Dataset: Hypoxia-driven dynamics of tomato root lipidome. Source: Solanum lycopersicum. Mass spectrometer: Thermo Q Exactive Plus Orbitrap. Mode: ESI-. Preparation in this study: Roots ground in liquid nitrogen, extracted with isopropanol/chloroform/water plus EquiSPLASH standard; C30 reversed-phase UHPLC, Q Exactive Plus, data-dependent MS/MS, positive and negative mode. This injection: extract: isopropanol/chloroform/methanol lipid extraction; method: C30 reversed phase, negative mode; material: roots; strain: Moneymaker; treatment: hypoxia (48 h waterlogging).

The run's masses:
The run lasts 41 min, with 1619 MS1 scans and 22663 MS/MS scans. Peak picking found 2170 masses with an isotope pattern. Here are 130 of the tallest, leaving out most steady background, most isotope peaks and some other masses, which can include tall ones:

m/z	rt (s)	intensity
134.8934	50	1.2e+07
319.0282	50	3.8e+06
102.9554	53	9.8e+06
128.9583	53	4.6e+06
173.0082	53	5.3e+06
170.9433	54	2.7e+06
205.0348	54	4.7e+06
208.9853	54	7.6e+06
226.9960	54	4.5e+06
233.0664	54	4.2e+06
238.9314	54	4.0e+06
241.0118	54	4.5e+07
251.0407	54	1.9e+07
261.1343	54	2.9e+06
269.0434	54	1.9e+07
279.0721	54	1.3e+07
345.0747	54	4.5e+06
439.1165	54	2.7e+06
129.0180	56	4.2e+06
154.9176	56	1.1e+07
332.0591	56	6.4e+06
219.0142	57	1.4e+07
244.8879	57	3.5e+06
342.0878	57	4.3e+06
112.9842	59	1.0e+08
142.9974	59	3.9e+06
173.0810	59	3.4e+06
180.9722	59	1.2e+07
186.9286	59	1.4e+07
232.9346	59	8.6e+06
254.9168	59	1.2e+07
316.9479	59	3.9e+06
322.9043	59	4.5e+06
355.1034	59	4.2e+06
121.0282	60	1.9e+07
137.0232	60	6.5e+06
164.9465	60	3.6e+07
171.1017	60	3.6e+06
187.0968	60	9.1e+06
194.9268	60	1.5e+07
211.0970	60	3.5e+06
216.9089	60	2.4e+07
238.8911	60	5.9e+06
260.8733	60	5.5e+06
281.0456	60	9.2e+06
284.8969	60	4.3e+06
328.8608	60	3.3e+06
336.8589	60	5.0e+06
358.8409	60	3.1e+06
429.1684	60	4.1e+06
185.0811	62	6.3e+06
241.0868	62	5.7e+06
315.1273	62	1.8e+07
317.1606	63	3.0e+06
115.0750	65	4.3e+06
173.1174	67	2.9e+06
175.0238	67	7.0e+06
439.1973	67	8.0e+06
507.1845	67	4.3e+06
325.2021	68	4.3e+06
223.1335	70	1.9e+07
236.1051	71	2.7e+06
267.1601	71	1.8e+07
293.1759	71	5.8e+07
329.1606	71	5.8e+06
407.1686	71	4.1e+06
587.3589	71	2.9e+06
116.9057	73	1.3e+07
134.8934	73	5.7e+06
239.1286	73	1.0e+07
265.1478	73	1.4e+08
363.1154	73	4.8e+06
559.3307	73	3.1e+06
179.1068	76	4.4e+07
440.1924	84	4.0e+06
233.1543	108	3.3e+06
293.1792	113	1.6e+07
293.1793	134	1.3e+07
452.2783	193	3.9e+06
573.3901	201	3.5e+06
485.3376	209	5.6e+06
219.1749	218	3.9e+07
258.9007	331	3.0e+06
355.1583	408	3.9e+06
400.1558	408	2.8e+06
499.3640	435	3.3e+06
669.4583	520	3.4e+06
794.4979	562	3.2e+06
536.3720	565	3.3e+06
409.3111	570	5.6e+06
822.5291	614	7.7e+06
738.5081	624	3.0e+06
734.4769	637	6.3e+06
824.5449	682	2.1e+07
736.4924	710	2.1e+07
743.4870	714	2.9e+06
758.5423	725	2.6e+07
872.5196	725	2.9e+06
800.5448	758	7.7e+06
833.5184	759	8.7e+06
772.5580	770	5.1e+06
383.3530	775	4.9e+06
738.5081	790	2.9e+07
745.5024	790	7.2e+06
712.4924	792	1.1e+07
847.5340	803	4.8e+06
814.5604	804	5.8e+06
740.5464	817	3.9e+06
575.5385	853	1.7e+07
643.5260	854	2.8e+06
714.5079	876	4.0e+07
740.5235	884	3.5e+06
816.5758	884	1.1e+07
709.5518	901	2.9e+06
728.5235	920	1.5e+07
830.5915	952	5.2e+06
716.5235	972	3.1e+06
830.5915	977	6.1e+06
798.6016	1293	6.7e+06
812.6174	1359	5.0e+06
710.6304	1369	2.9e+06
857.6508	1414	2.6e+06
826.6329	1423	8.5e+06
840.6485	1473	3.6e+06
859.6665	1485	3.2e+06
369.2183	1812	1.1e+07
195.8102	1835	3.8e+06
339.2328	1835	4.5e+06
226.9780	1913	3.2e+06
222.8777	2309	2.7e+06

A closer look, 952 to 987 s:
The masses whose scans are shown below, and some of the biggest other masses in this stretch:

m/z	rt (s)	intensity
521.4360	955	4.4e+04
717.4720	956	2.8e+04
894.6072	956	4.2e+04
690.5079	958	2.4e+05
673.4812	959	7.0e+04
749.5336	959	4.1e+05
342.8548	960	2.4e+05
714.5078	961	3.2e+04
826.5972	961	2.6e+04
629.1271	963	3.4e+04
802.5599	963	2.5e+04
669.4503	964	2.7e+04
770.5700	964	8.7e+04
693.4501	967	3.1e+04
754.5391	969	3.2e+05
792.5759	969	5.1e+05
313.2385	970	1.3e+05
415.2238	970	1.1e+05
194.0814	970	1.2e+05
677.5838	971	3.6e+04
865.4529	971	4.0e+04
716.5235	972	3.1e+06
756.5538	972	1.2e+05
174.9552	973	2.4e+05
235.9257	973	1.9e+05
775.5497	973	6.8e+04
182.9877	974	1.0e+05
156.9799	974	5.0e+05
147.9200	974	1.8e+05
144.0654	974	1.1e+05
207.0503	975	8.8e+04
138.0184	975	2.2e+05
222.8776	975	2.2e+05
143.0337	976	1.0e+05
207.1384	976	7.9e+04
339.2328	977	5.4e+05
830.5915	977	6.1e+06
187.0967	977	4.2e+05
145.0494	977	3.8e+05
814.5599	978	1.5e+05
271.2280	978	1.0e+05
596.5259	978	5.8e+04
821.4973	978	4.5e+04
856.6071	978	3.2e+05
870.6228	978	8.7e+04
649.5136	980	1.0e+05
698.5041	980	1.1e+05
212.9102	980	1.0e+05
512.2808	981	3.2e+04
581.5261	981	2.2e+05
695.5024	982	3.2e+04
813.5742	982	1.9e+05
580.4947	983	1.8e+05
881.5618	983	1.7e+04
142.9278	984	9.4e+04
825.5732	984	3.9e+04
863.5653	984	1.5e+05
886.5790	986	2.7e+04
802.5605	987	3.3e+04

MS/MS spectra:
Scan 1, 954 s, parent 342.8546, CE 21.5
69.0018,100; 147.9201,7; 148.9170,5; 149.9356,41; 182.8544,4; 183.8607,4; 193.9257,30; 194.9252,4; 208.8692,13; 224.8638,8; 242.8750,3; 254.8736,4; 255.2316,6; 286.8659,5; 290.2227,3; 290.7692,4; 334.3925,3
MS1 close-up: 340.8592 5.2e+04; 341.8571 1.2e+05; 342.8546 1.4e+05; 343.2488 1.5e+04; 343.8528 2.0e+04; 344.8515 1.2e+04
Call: Likely inorganic or metal-containing ion. This scan alone may not settle the call.

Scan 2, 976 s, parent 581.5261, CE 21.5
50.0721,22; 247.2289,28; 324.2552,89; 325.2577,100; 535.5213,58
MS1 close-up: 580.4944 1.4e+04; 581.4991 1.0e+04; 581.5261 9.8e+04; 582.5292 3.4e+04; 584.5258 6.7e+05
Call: Precursor loses CH2O2 to 535.5213. Tentative composition C35H69N2O4-. This scan alone may not settle the call.

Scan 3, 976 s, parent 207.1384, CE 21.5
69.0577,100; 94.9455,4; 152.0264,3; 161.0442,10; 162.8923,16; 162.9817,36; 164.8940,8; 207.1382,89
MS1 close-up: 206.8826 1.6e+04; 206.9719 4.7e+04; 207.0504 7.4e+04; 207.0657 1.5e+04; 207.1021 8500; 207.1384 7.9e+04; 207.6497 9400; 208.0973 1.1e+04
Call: Likely inorganic or metal-containing ion. This scan alone may not settle the call. The spectrum may be mixed.

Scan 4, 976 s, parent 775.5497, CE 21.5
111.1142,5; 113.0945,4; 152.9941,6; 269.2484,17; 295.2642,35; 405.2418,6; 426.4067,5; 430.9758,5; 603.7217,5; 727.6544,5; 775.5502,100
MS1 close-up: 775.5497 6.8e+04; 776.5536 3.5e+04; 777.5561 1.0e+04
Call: Tentative composition C42H80O10P-.

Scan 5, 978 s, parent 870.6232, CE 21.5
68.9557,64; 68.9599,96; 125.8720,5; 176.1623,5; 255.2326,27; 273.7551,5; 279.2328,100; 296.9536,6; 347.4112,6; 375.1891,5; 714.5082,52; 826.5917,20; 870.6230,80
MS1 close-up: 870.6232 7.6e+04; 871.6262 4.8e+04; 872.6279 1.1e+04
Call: A weak lead: PS 42:2, C48H90NO10P, [M-H]-.

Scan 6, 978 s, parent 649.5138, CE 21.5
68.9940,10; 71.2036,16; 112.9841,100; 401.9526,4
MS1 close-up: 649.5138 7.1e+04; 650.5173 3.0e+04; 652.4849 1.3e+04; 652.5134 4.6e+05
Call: Tentative composition C36H70N2NaO6-. Another ion of the same compound would help confirm this.

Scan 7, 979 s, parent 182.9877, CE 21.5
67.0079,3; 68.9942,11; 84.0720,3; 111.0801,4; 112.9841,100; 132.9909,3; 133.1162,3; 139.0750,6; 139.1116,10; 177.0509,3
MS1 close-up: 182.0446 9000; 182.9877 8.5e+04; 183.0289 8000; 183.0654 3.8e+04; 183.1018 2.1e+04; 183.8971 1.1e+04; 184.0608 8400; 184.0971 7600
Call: Likely inorganic or metal-containing ion. This scan alone may not settle the call.

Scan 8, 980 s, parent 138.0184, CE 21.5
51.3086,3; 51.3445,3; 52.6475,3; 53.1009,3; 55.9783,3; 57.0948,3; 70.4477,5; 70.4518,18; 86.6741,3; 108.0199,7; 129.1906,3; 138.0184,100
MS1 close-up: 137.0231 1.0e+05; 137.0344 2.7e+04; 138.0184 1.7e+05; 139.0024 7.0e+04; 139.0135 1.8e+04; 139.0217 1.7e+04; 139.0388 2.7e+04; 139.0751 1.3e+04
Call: Likely inorganic or metal-containing ion. This scan alone may not settle the call.

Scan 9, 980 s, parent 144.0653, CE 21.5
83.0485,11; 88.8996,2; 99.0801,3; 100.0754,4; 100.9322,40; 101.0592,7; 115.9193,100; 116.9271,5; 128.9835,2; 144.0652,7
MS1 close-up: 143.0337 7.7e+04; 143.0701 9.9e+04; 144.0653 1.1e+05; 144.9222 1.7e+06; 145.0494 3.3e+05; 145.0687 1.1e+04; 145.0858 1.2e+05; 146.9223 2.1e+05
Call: Likely inorganic or metal-containing ion.

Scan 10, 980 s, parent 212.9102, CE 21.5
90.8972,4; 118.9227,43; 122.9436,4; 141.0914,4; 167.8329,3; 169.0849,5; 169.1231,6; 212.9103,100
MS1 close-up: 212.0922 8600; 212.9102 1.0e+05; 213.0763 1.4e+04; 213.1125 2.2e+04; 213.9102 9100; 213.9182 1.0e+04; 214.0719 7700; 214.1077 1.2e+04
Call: Likely inorganic or metal-containing ion. This scan alone may not settle the call.

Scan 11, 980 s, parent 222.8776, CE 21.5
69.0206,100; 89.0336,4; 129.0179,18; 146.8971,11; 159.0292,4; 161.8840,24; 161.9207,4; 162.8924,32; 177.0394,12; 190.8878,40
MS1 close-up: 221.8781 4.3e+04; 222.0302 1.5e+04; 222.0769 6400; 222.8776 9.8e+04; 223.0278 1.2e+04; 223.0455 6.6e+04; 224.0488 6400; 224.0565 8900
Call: Likely inorganic or metal-containing ion.

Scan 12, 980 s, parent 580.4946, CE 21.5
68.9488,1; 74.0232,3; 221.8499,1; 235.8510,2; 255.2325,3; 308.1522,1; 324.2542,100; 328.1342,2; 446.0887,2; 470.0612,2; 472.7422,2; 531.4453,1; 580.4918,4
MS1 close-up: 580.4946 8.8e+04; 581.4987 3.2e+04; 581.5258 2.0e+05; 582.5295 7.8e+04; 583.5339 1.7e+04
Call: Tentative composition C35H66NO5-. This scan alone may not settle the call.

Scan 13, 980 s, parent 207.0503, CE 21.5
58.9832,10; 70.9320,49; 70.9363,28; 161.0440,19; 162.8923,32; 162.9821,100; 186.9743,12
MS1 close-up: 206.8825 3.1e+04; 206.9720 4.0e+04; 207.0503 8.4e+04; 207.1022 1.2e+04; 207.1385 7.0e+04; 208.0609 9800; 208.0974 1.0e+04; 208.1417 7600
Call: Likely inorganic or metal-containing ion. This scan alone may not settle the call. The spectrum may be mixed.

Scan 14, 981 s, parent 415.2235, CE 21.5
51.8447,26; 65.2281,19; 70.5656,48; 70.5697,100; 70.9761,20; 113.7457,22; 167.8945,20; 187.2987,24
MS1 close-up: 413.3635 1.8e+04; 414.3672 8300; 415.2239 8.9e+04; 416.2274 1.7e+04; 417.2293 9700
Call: Tentative composition C23H31N2O5-. Another ion of the same compound would help confirm this. Much of the strong signal is not assigned to this ion.

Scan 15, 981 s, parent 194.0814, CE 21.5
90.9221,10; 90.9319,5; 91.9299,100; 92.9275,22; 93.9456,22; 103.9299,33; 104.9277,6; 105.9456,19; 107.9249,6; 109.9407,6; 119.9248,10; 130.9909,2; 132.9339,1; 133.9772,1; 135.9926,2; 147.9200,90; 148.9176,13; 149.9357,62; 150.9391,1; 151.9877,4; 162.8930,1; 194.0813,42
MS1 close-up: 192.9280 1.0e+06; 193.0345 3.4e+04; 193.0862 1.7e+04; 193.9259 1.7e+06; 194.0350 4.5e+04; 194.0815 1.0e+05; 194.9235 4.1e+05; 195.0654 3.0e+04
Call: Likely inorganic or metal-containing ion. The spectrum may be mixed.

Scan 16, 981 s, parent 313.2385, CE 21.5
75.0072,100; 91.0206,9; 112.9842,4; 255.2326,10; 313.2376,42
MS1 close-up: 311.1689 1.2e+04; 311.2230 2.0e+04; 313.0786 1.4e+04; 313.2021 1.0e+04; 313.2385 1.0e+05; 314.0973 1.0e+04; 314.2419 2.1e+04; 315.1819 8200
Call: C18H33O4-; most likely C18H34O4 as [M-H]-. No structure assigned. Much of the strong signal is not assigned to this ion.

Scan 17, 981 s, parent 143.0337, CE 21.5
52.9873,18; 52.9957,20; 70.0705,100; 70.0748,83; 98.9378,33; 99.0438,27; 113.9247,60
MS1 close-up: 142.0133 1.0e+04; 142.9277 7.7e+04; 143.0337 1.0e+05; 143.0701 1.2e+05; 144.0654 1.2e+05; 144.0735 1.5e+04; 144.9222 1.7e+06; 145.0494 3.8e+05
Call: Likely inorganic or metal-containing ion. This scan alone may not settle the call. The spectrum may be mixed.

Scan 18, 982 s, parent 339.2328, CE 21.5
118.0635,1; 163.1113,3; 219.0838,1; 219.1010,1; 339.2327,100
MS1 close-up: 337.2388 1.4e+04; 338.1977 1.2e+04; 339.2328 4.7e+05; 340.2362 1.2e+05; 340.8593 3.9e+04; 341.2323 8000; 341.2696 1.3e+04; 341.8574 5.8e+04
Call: Tentative composition C23H31O2-.

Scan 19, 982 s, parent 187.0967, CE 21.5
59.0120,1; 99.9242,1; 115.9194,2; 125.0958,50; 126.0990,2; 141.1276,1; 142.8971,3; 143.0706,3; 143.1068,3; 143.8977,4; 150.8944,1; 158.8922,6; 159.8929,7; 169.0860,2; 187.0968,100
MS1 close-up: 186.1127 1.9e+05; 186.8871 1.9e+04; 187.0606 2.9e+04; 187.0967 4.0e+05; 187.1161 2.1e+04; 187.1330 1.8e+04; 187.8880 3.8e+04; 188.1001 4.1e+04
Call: Likely inorganic or metal-containing ion. This scan alone may not settle the call.

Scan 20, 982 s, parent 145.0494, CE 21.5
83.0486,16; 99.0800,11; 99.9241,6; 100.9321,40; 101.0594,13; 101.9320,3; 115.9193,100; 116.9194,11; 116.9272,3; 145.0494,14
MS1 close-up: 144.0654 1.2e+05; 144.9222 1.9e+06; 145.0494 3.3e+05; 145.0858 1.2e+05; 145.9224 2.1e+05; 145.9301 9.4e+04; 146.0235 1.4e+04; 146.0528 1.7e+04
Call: Likely inorganic or metal-containing ion. The spectrum may be mixed.

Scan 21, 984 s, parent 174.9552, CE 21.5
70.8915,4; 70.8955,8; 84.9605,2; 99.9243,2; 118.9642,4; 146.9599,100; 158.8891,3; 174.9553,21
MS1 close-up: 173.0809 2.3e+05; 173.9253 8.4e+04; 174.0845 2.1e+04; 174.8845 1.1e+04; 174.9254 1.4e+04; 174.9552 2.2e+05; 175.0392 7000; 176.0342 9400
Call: Likely inorganic or metal-containing ion. This scan alone may not settle the call.

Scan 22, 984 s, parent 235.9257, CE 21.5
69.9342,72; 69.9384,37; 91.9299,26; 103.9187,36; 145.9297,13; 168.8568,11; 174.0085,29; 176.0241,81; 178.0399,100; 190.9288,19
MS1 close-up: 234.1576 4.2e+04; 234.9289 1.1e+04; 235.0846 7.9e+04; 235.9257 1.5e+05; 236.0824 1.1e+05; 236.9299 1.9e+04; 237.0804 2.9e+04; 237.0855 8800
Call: Likely inorganic or metal-containing ion.

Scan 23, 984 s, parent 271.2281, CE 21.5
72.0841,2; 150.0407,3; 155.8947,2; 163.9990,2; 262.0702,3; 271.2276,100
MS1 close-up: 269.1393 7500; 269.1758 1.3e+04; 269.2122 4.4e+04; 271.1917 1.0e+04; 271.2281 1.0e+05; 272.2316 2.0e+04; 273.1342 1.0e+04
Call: Tentative composition C16H31O3-. This scan alone may not settle the call.

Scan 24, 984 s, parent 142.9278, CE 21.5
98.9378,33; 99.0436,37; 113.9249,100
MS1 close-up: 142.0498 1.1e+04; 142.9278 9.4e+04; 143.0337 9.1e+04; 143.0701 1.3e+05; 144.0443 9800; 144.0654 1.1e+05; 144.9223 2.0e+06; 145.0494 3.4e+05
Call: Likely inorganic or metal-containing ion. The spectrum may be mixed.

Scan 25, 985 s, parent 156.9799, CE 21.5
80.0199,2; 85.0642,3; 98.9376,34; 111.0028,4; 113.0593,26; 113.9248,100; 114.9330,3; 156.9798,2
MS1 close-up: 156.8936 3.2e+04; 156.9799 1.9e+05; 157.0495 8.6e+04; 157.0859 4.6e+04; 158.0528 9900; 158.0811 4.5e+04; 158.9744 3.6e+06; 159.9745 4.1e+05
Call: Likely inorganic or metal-containing ion.

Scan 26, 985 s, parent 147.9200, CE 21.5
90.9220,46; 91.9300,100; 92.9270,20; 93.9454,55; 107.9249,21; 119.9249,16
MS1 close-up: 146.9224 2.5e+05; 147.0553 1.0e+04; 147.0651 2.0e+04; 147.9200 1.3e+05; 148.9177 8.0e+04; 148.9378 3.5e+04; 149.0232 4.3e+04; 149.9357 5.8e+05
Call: Likely inorganic or metal-containing ion.

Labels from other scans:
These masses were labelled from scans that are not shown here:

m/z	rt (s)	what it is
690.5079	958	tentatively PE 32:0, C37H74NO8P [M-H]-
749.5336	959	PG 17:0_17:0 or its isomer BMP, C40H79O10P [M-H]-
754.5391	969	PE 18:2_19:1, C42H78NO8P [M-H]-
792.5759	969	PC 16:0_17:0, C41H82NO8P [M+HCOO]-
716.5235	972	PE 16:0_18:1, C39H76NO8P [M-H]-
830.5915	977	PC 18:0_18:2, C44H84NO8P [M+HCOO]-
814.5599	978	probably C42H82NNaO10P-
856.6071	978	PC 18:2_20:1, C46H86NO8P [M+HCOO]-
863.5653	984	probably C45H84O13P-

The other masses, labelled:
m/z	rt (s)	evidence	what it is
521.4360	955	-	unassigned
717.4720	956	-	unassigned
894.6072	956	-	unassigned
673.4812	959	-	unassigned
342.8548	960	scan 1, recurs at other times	probably an inorganic or metal-containing ion (perhaps background, or a peak's tail)
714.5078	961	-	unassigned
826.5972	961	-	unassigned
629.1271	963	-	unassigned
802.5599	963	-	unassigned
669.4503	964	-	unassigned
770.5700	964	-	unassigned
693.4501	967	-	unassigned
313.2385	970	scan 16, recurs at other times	probably C18H34O4 [M-H]- (the spectrum may be mixed) (perhaps background, or a peak's tail)
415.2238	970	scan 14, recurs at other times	tentatively C23H31N2O5- (the spectrum may be mixed) (perhaps background, or a peak's tail)
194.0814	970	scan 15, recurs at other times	probably an inorganic or metal-containing ion (perhaps background, or a peak's tail)
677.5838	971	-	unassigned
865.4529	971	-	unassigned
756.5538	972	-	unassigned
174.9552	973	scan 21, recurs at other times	probably an inorganic or metal-containing ion (perhaps background, or a peak's tail)
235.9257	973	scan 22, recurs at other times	probably an inorganic or metal-containing ion (perhaps background, or a peak's tail)
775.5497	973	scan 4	tentatively C42H80O10P-
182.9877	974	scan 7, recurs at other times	probably an inorganic or metal-containing ion (perhaps background, or a peak's tail)
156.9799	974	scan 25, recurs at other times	probably an inorganic or metal-containing ion (perhaps background, or a peak's tail)
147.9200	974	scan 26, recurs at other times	probably an inorganic or metal-containing ion (perhaps background, or a peak's tail)
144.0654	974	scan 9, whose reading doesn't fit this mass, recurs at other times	unassigned (perhaps background, or a peak's tail)
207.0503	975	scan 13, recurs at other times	probably an inorganic or metal-containing ion (perhaps background, or a peak's tail)
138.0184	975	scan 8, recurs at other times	probably an inorganic or metal-containing ion (perhaps background, or a peak's tail)
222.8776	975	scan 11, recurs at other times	probably an inorganic or metal-containing ion (perhaps background, or a peak's tail)
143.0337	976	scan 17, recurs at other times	probably an inorganic or metal-containing ion (perhaps background, or a peak's tail)
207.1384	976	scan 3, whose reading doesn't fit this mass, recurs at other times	unassigned (perhaps background, or a peak's tail)
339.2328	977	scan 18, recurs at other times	tentatively C23H31O2- (perhaps background, or a peak's tail)
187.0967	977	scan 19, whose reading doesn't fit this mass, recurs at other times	unassigned (perhaps background, or a peak's tail)
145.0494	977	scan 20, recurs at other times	probably an inorganic or metal-containing ion (perhaps background, or a peak's tail)
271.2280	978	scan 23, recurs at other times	tentatively C16H31O3- (perhaps background, or a peak's tail)
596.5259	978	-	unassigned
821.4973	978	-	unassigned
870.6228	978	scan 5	tentatively PS 42:2, C48H90NO10P [M-H]-
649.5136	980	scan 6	tentatively C36H70N2NaO6-
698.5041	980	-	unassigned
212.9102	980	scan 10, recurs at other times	probably an inorganic or metal-containing ion (perhaps background, or a peak's tail)
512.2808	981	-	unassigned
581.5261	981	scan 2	tentatively C35H69N2O4-
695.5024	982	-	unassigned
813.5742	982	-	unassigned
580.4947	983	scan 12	tentatively C35H66NO5-
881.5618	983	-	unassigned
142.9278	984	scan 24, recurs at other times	probably an inorganic or metal-containing ion (perhaps background, or a peak's tail)
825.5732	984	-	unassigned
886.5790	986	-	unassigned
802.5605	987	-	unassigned